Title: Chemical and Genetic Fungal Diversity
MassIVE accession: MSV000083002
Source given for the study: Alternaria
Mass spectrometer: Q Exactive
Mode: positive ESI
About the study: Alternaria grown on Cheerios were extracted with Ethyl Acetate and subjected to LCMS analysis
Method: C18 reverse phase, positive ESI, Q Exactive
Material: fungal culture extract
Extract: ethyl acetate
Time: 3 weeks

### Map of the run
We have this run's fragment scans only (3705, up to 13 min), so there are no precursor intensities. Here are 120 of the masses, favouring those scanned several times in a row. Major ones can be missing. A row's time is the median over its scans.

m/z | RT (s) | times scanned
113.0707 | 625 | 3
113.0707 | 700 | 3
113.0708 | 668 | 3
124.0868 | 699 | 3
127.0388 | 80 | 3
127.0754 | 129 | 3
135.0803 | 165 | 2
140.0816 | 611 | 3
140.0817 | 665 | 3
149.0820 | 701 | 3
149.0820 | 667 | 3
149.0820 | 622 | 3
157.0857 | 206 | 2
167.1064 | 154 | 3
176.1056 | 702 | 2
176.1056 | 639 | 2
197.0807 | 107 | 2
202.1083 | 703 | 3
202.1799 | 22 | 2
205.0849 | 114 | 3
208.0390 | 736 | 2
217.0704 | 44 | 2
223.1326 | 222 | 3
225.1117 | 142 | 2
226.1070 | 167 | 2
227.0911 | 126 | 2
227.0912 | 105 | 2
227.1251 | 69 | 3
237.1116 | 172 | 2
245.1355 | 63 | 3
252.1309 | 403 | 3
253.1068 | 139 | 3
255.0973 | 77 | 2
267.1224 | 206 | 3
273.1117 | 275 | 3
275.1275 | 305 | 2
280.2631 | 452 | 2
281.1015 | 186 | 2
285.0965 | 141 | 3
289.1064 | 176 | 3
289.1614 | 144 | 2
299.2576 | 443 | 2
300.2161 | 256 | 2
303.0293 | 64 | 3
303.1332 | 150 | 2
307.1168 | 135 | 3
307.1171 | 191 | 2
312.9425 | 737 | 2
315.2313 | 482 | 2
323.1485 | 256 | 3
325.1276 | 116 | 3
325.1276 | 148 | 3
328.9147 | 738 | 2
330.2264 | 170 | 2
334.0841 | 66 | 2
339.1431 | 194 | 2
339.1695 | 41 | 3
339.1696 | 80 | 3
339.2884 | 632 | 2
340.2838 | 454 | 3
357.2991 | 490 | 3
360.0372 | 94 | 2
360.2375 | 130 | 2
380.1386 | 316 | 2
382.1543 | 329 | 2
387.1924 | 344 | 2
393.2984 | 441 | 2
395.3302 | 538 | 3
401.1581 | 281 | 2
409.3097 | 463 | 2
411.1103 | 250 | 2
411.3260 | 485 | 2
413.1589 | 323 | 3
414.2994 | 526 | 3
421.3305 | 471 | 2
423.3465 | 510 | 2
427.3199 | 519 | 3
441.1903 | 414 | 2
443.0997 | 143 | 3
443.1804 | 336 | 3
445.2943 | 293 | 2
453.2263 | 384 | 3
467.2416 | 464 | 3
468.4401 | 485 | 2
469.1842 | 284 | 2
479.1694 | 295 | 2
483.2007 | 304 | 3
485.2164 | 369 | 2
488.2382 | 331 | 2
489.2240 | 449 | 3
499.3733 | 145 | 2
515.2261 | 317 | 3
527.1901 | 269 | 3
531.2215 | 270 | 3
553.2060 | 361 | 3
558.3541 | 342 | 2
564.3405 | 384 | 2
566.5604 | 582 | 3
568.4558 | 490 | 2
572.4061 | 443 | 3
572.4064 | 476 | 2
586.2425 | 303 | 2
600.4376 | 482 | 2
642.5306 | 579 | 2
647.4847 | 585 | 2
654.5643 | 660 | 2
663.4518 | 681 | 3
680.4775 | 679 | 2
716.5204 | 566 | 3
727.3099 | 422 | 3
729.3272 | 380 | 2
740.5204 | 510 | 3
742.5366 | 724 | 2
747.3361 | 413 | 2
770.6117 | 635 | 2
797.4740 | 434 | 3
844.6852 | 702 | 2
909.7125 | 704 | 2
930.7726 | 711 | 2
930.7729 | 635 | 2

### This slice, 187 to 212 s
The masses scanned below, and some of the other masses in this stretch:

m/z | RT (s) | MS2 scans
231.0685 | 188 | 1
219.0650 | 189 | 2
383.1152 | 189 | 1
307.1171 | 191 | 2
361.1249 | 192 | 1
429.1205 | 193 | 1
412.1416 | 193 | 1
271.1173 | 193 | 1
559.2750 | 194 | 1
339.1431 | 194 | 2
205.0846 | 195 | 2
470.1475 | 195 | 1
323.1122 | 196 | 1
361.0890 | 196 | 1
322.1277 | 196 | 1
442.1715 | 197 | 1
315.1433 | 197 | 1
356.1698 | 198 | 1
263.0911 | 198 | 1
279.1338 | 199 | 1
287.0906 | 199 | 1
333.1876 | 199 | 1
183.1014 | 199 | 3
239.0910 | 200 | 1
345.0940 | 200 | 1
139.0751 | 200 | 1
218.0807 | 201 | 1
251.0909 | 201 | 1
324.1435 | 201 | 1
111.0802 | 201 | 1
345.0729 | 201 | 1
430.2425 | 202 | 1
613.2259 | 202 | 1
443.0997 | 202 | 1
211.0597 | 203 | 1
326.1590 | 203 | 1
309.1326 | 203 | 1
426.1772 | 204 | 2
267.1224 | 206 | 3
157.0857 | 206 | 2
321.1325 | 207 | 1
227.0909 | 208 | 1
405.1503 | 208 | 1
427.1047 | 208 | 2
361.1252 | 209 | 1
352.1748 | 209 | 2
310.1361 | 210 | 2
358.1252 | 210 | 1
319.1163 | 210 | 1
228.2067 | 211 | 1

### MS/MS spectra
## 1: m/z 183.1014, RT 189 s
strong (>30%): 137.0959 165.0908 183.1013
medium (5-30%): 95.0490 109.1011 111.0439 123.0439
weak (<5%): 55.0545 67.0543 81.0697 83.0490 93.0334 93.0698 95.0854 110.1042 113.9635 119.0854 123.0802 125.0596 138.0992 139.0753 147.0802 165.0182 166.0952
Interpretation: Level 3: related to the [M+H-H2O]+ ion of 3,4-dihydroxyphenylglycol, OCC(O)c1ccc(O)c(O)c1, with +C2H6 (+30.0470 Da). That gives C10H15O3+. The formula is firmer than the structure.
Peak formulas, by exact mass:
  183.1013 = C10H15O3+ precursor
  165.0908 = C10H13O2+ loss of H2O
  139.0753 = C8H11O2+ loss of C2H4O
  137.0959 = C9H13O+ loss of CH2O2
  125.0596 = C7H9O2+ loss of C3H6O
  123.0802 = C8H11O+ loss of C2H4O2
  123.0439 = C7H7O2+ loss of C3H8O
  111.0439 = C6H7O2+ loss of C4H8O
  109.1011 = C8H13+ loss of C2H2O3
  95.0490 = C6H7O+ loss of C4H8O2
  93.0698 = C7H9+ loss of C3H6O3
  93.0334 = C6H5O+ loss of C4H10O2
  83.0490 = C5H7O+
  81.0697 = C6H9+

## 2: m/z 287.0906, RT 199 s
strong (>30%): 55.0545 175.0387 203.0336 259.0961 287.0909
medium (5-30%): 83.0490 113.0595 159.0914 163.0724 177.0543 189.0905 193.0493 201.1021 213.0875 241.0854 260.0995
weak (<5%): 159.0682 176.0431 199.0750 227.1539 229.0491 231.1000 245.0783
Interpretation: Composition C16H15O5+; not identified further.
Peak formulas, by exact mass:
  287.0909 = C16H15O5+ precursor
  259.0961 = C15H15O4+ loss of CO
  241.0854 = C15H13O3+ loss of CH2O2
  203.0336 = C11H7O4+ loss of C5H8O
  193.0493 = C10H9O4+ loss of C6H6O
  189.0905 = C12H13O2+ loss of C4H2O3
  177.0543 = C10H9O3+
  175.0387 = C10H7O3+
  113.0595 = C6H9O2+
  83.0490 = C5H7O+
  55.0545 = C4H7+

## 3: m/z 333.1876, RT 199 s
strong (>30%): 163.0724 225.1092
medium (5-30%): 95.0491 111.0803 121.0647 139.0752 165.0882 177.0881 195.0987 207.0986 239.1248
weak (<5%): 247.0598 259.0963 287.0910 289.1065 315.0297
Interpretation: C12H25N6O5+; most likely C12H24N6O5 as [M+H]+. No structure assigned.
Peak formulas, by exact mass:
  239.1248 = C9H15N6O2+
  177.0881 = C7H9N6+
  165.0882 = C6H9N6+
  163.0724 = C6H7N6+
  139.0752 = C8H11O2+
  121.0647 = C8H9O+
  111.0803 = C7H11O+
  95.0491 = C6H7O+
Candidates for C12H24N6O5 [M+H]+, with the chance of each:
  COCN(COC)c1nc(NCO)nc(N(COC)COC)n1, p=0.47
  COCNc1nc(N(CO)COC)nc(N(COC)COC)n1, p=0.30
  other, p=0.23

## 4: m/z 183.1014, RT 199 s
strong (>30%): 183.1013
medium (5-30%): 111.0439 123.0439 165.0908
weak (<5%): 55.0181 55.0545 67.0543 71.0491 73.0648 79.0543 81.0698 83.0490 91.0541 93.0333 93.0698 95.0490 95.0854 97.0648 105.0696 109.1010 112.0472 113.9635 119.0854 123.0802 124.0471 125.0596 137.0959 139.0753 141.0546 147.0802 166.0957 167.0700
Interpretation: Composition C10H15O3+; not identified further.
Peak formulas, by exact mass:
  183.1013 = C10H15O3+ precursor
  167.0700 = C9H11O3+ loss of CH4
  165.0908 = C10H13O2+ loss of H2O
  147.0802 = C10H11O+ loss of 2 H2O
  141.0546 = C7H9O3+ loss of C3H6
  139.0753 = C8H11O2+ loss of C2H4O
  137.0959 = C9H13O+ loss of CH2O2
  125.0596 = C7H9O2+ loss of C3H6O
  123.0802 = C8H11O+ loss of C2H4O2
  123.0439 = C7H7O2+ loss of C3H8O
  119.0854 = C9H11+ loss of CH2O2 + H2O
  111.0439 = C6H7O2+ loss of C4H8O
  109.1010 = C8H13+ loss of C2H2O3
  97.0648 = C6H9O+ loss of C4H6O2
  95.0854 = C7H11+ loss of C3H4O3
  95.0490 = C6H7O+ loss of C4H8O2
  93.0698 = C7H9+ loss of C3H6O3
  93.0333 = C6H5O+ loss of C4H10O2
  91.0541 = C7H7+ loss of C3H8O3
  83.0490 = C5H7O+
  81.0698 = C6H9+
  73.0648 = C4H9O+
  71.0491 = C4H7O+
  67.0543 = C5H7+
  55.0545 = C4H7+
  55.0181 = C3H3O+

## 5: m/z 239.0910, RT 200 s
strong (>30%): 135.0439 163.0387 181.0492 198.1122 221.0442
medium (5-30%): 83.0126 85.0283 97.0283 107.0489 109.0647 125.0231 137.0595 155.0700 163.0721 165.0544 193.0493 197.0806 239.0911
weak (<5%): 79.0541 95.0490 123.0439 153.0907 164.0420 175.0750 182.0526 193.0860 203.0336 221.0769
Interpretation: C12H15O5+; most likely C12H14O5 as [M+H]+. No structure assigned.
Peak formulas, by exact mass:
  239.0911 = C12H15O5+ precursor
  197.0806 = C10H13O4+ loss of C2H2O
  193.0493 = C10H9O4+ loss of C2H6O
  181.0492 = C9H9O4+ loss of C3H6O
  165.0544 = C9H9O3+ loss of C3H6O2
  163.0387 = C9H7O3+ loss of C3H8O2
  155.0700 = C8H11O3+ loss of C4H4O2
  153.0907 = C9H13O2+ loss of C3H2O3
  137.0595 = C8H9O2+
  135.0439 = C8H7O2+
  125.0231 = C6H5O3+
  123.0439 = C7H7O2+
  109.0647 = C7H9O+
  107.0489 = C7H7O+
  97.0283 = C5H5O2+
  95.0490 = C6H7O+
  85.0283 = C4H5O2+
  83.0126 = C4H3O2+

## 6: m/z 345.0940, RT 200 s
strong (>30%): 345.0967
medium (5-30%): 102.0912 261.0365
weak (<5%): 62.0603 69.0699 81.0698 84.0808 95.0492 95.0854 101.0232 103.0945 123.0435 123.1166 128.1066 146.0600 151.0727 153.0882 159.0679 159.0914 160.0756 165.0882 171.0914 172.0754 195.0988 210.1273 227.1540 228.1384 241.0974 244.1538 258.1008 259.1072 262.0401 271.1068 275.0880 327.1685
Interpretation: Small ions: 171.0914 C11H11N2+, 159.0914 C10H11N2+, 123.1166 C9H15+, 102.0912 C5H12NO+, 101.0232 C4H5O3+, 81.0698 C6H9+, 62.0603 C2H8NO+. Often a marker: 159.0914 (tryptophan immonium); isomers are possible.

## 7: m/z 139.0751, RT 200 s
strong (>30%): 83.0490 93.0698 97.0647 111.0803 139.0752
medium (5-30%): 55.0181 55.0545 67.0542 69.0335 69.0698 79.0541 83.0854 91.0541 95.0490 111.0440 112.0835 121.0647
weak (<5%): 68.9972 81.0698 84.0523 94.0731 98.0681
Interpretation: Composition C8H11O2+; not identified further.
Peak formulas, by exact mass:
  139.0752 = C8H11O2+ precursor
  121.0647 = C8H9O+ loss of H2O
  111.0803 = C7H11O+ loss of CO
  111.0440 = C6H7O2+ loss of C2H4
  97.0647 = C6H9O+ loss of C2H2O
  95.0490 = C6H7O+ loss of C2H4O
  93.0698 = C7H9+ loss of CH2O2
  91.0541 = C7H7+ loss of CH4O2
  83.0854 = C6H11+ loss of C2O2
  83.0490 = C5H7O+ loss of C3H4O
  81.0698 = C6H9+ loss of C2H2O2
  79.0541 = C6H7+ loss of C2H4O2
  69.0698 = C5H9+ loss of C3H2O2
  69.0335 = C4H5O+ loss of C4H6O
  67.0542 = C5H7+ loss of C3H4O2
  55.0545 = C4H7+ loss of C4H4O2
  55.0181 = C3H3O+ loss of C5H8O

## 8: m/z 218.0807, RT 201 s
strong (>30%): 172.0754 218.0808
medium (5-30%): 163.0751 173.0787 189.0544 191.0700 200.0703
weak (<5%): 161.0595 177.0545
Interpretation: C12H12NO3+; most likely C12H11NO3 as [M+H]+. No structure assigned.
Peak formulas, by exact mass:
  218.0808 = C12H12NO3+ precursor
  200.0703 = C12H10NO2+ loss of H2O
  191.0700 = C11H11O3+ loss of HCN
  189.0544 = C11H9O3+ loss of CH3N
  172.0754 = C11H10NO+ loss of CH2O2
  163.0751 = C10H11O2+ loss of C2HNO

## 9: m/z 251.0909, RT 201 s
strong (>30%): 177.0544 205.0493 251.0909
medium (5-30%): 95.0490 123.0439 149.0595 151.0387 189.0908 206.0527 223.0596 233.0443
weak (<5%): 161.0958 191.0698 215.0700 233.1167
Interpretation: C13H15O5+; most likely C13H14O5 as [M+H]+. No structure assigned.
Peak formulas, by exact mass:
  251.0909 = C13H15O5+ precursor
  223.0596 = C11H11O5+ loss of C2H4
  215.0700 = C13H11O3+ loss of 2 H2O
  205.0493 = C11H9O4+ loss of C2H6O
  191.0698 = C11H11O3+ loss of C2H4O2
  189.0908 = C12H13O2+ loss of CH2O3
  177.0544 = C10H9O3+ loss of C3H6O2
  151.0387 = C8H7O3+
  149.0595 = C9H9O2+
  123.0439 = C7H7O2+
  95.0490 = C6H7O+

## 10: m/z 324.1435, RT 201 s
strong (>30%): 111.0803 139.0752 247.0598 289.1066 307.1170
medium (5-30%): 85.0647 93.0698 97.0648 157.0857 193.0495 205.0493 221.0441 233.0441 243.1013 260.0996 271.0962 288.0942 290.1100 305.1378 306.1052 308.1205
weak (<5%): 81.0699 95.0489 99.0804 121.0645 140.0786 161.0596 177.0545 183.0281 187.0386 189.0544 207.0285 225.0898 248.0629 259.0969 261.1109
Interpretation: [M+NH4]+ of C16H18O6; a weak lead is 12-oxocurvularin, CC1CCC(=O)CCC(=O)c2c(O)cc(O)cc2CC(=O)O1 or something close to it.
Peak formulas, by exact mass:
  307.1170 = C16H19O6+ loss of NH3
  289.1066 = C16H17O5+ loss of H2O + NH3
  271.0962 = C16H15O4+ loss of 2 H2O + NH3
  247.0598 = C13H11O5+
  243.1013 = C15H15O3+
  221.0441 = C11H9O5+
  207.0285 = C10H7O5+
  205.0493 = C11H9O4+
  193.0495 = C10H9O4+
  189.0544 = C11H9O3+
  157.0857 = C8H13O3+
  139.0752 = C8H11O2+
  121.0645 = C8H9O+
  111.0803 = C7H11O+
  99.0804 = C6H11O+
  97.0648 = C6H9O+
  95.0489 = C6H7O+
  93.0698 = C7H9+
  85.0647 = C5H9O+
  81.0699 = C6H9+
Candidates for C16H18O6 [M+NH4]+, with the chance of each:
  12-oxocurvularin, CC1CCC(=O)CCC(=O)c2c(O)cc(O)cc2CC(=O)O1, p=0.17
  other, p=0.83

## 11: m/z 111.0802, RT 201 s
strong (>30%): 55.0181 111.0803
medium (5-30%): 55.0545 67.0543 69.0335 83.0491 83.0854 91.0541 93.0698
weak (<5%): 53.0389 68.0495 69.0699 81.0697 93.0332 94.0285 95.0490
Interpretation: Composition C7H11O+; not identified further.
Peak formulas, by exact mass:
  111.0803 = C7H11O+ precursor
  95.0490 = C6H7O+ loss of CH4
  93.0698 = C7H9+ loss of H2O
  83.0854 = C6H11+ loss of CO
  83.0491 = C5H7O+ loss of C2H4
  81.0697 = C6H9+ loss of CH2O
  69.0699 = C5H9+ loss of C2H2O
  69.0335 = C4H5O+ loss of C3H6
  67.0543 = C5H7+ loss of C2H4O
  55.0545 = C4H7+ loss of C3H4O
  55.0181 = C3H3O+ loss of C4H8

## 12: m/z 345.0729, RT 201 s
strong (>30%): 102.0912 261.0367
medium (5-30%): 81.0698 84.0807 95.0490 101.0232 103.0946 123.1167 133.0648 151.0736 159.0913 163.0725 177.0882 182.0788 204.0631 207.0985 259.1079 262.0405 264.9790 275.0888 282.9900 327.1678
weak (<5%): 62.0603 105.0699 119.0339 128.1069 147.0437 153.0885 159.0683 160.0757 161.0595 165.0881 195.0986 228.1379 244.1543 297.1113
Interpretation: Comes out with scan 10, and the two masses fit one molecule, C16H18O6, as [M+NH4]+ there and [M+K]+ here. So this ion is probably C16H18KO6+.

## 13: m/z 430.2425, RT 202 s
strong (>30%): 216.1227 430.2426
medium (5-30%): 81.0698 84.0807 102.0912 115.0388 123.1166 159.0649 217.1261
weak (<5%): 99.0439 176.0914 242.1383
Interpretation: [M+H]+ of C21H35NO8, probably COC(=O)CCC(=O)OCCN1C(C)(C)CC(OC(=O)CCC(=O)OC)CC1(C)C. Class: Carboxylic acids and derivatives.
Peak formulas, by exact mass:
  430.2426 = C21H36NO8+ precursor
  216.1227 = C10H18NO4+
  176.0914 = C7H14NO4+
  159.0649 = C7H11O4+
  123.1166 = C9H15+
  115.0388 = C5H7O3+
  102.0912 = C5H12NO+
  84.0807 = C5H10N+ tetrahydropyridinium (piperidine type)
  81.0698 = C6H9+
Candidates for C21H35NO8 [M+H]+, with the chance of each:
  COC(=O)CCC(=O)OCCN1C(C)(C)CC(OC(=O)CCC(=O)OC)CC1(C)C, p=0.78
  other, p=0.22

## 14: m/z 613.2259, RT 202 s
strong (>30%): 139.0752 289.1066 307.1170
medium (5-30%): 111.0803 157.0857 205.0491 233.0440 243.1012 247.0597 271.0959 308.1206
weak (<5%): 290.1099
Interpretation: Appears at about the same time as scan 10, and the two masses fit one molecule, C16H18O6, as [M+NH4]+ there and [2M+H]+ here. So this ion is probably C32H37O12+.
Peak formulas, by exact mass:
  307.1170 = C16H19O6+
  289.1066 = C16H17O5+
  271.0959 = C16H15O4+
  247.0597 = C13H11O5+
  243.1012 = C15H15O3+
  233.0440 = C12H9O5+
  205.0491 = C11H9O4+
  157.0857 = C8H13O3+
  139.0752 = C8H11O2+
  111.0803 = C7H11O+

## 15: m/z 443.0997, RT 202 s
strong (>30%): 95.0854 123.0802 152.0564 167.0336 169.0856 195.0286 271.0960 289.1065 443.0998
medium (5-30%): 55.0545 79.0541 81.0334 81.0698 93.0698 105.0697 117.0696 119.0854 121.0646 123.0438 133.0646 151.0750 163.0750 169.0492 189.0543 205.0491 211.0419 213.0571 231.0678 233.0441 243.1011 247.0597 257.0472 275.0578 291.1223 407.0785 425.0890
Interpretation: Losses from the precursor: H2O to 425.0890, 2 H2O to 407.0785. Candidate ion formulas, none certain: C19H23O10S+ 0.89; C22H20ClN2O6+ 0.09. Assuming C19H23O10S+: assigned ions: 425.0890 C19H21O9S+, 407.0785 C19H19O8S+, 291.1223 C16H19O5+, 289.1065 C16H17O5+, 275.0578 C11H15O6S+, 271.0960 C16H15O4+, 257.0472 C11H13O5S+, 247.0597 C13H11O5+, 243.1011 C15H15O3+, 233.0441 C12H9O5+, 231.0678 C10H15O4S+, 213.0571 C10H13O3S+, 211.0419 C10H11O3S+, 205.0491 C11H9O4+, 195.0286 C9H7O5+, 189.0543 C11H9O3+, 169.0856 C9H13O3+, 169.0492 C8H9O4+, 167.0336 C8H7O4+, 163.0750 C10H11O2+, 151.0750 C9H11O2+, 133.0646 C9H9O+, 123.0802 C8H11O+, 123.0438 C7H7O2+, 121.0646 C8H9O+, 119.0854 C9H11+, 117.0696 C9H9+, 105.0697 C8H9+, 95.0854 C7H11+, 93.0698 C7H9+, 81.0698 C6H9+, 81.0334 C5H5O+, 79.0541 C6H7+, 55.0545 C4H7+.

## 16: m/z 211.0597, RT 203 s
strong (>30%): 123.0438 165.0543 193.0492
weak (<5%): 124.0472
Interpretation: C10H11O5+; most likely C10H10O5 as [M+H]+. No structure assigned.
Peak formulas, by exact mass:
  193.0492 = C10H9O4+ loss of H2O
  165.0543 = C9H9O3+ loss of CH2O2
  123.0438 = C7H7O2+ loss of C3H4O3

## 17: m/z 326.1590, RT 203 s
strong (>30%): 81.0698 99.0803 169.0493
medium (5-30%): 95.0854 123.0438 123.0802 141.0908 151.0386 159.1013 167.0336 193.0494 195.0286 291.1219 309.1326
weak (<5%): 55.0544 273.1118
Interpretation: [M+NH4]+ of C16H20O6; best candidate, uncertain: 11-Hydroxycurvularin, CC1CCCC(O)CC(=O)c2c(O)cc(O)cc2CC(=O)O1.
Peak formulas, by exact mass:
  309.1326 = C16H21O6+ loss of NH3
  291.1219 = C16H19O5+ loss of H2O + NH3
  195.0286 = C9H7O5+
  193.0494 = C10H9O4+
  169.0493 = C8H9O4+
  167.0336 = C8H7O4+
  159.1013 = C8H15O3+
  151.0386 = C8H7O3+
  141.0908 = C8H13O2+
  123.0802 = C8H11O+
  123.0438 = C7H7O2+
  99.0803 = C6H11O+
  95.0854 = C7H11+
  81.0698 = C6H9+
Candidates for C16H20O6 [M+NH4]+, with the chance of each:
  11-Hydroxycurvularin, CC1CCCC(O)CC(=O)c2c(O)cc(O)cc2CC(=O)O1, p=0.51
  Sumalactone A, CC(O)CC1CCCC(=O)c2c(O)cc(O)cc2CC(=O)O1, p=0.04
  Curvulone C, CC1CCCC(CC(=O)c2c(O)cc(O)cc2CC(=O)O)O1, p=0.03
  other, p=0.42

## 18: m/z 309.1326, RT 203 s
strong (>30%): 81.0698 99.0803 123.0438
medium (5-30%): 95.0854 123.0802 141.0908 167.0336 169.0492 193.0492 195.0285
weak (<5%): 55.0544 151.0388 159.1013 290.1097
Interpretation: Composition C16H21O6+; not identified further.
Peak formulas, by exact mass:
  195.0285 = C9H7O5+
  193.0492 = C10H9O4+
  169.0492 = C8H9O4+
  167.0336 = C8H7O4+
  151.0388 = C8H7O3+
  141.0908 = C8H13O2+
  123.0802 = C8H11O+
  123.0438 = C7H7O2+
  99.0803 = C6H11O+
  95.0854 = C7H11+
  81.0698 = C6H9+

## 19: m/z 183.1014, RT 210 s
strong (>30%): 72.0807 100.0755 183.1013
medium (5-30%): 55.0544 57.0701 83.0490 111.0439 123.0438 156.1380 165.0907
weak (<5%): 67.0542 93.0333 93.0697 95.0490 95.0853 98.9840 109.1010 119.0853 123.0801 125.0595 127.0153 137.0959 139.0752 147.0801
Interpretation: Composition C10H15O3+; not identified further.

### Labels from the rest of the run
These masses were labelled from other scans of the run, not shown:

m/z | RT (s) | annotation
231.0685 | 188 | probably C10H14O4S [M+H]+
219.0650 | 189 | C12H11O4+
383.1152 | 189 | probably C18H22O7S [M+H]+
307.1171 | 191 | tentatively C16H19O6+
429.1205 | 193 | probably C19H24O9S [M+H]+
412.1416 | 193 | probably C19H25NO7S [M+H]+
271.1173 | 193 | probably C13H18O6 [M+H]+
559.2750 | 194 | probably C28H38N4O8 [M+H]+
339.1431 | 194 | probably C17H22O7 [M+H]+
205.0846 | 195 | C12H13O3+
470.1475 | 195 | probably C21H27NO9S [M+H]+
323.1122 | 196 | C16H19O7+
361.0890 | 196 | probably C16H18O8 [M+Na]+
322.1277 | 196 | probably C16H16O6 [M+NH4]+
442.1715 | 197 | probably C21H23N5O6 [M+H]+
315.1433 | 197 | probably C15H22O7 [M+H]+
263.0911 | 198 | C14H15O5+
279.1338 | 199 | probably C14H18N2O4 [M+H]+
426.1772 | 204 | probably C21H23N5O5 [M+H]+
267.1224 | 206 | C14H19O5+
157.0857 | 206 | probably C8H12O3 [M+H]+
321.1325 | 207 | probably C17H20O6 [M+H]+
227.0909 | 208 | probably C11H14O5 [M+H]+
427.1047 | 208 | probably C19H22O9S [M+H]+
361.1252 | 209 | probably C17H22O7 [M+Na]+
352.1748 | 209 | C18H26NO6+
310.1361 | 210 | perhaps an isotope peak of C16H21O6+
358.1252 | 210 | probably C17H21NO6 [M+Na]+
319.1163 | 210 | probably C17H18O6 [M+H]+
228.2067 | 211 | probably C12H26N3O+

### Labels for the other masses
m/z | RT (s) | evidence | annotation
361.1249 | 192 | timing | probably [M+Na]+ of the molecule that gives 339.1431 (C17H22O7)
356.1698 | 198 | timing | probably [M+NH4]+ of the molecule that gives 339.1431 (C17H22O7)
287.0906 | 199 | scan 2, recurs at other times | C16H15O5+ (perhaps background, or a peak's tail)
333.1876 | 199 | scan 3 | probably C12H24N6O5 [M+H]+
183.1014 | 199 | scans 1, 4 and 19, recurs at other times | C10H15O3+ (perhaps background, or a peak's tail)
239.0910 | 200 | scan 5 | probably C12H14O5 [M+H]+
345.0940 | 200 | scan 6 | unassigned
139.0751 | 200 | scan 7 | C8H11O2+
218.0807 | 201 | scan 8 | probably C12H11NO3 [M+H]+
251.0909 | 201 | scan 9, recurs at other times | probably C13H14O5 [M+H]+ (perhaps background, or a peak's tail)
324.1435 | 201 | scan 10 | tentatively 12-oxocurvularin or an isomer, C16H18O6 [M+NH4]+
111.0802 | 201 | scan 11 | C7H11O+
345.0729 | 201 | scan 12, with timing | probably [M+K]+ of the molecule that gives 324.1435 (tentatively 12-oxocurvularin or an isomer)
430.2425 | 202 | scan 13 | likely COC(=O)CCC(=O)OCCN1C(C)(C)CC(OC(=O)CCC(=O)OC)CC1(C)C, C21H35NO8 [M+H]+, usually a lab contaminant
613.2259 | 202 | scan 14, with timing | probably [2M+H]+ of the molecule that gives 324.1435 (tentatively 12-oxocurvularin or an isomer)
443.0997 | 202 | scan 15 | unassigned
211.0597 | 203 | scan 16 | probably C10H10O5 [M+H]+
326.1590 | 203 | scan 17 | tentatively 11-Hydroxycurvularin, C16H20O6 [M+NH4]+
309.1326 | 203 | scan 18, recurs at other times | C16H21O6+ (perhaps background, or a peak's tail)
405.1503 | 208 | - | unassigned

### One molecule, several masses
- At 194 s, 3 masses probably come from one molecule, C17H22O7: 339.1431 [M+H]+, 361.1249 [M+Na]+ and 356.1698 [M+NH4]+.
- At 201 s, 3 masses probably come from one molecule, tentatively 12-oxocurvularin or an isomer (C16H18O6): 324.1435 [M+NH4]+, 345.0729 [M+K]+ and 613.2259 [2M+H]+.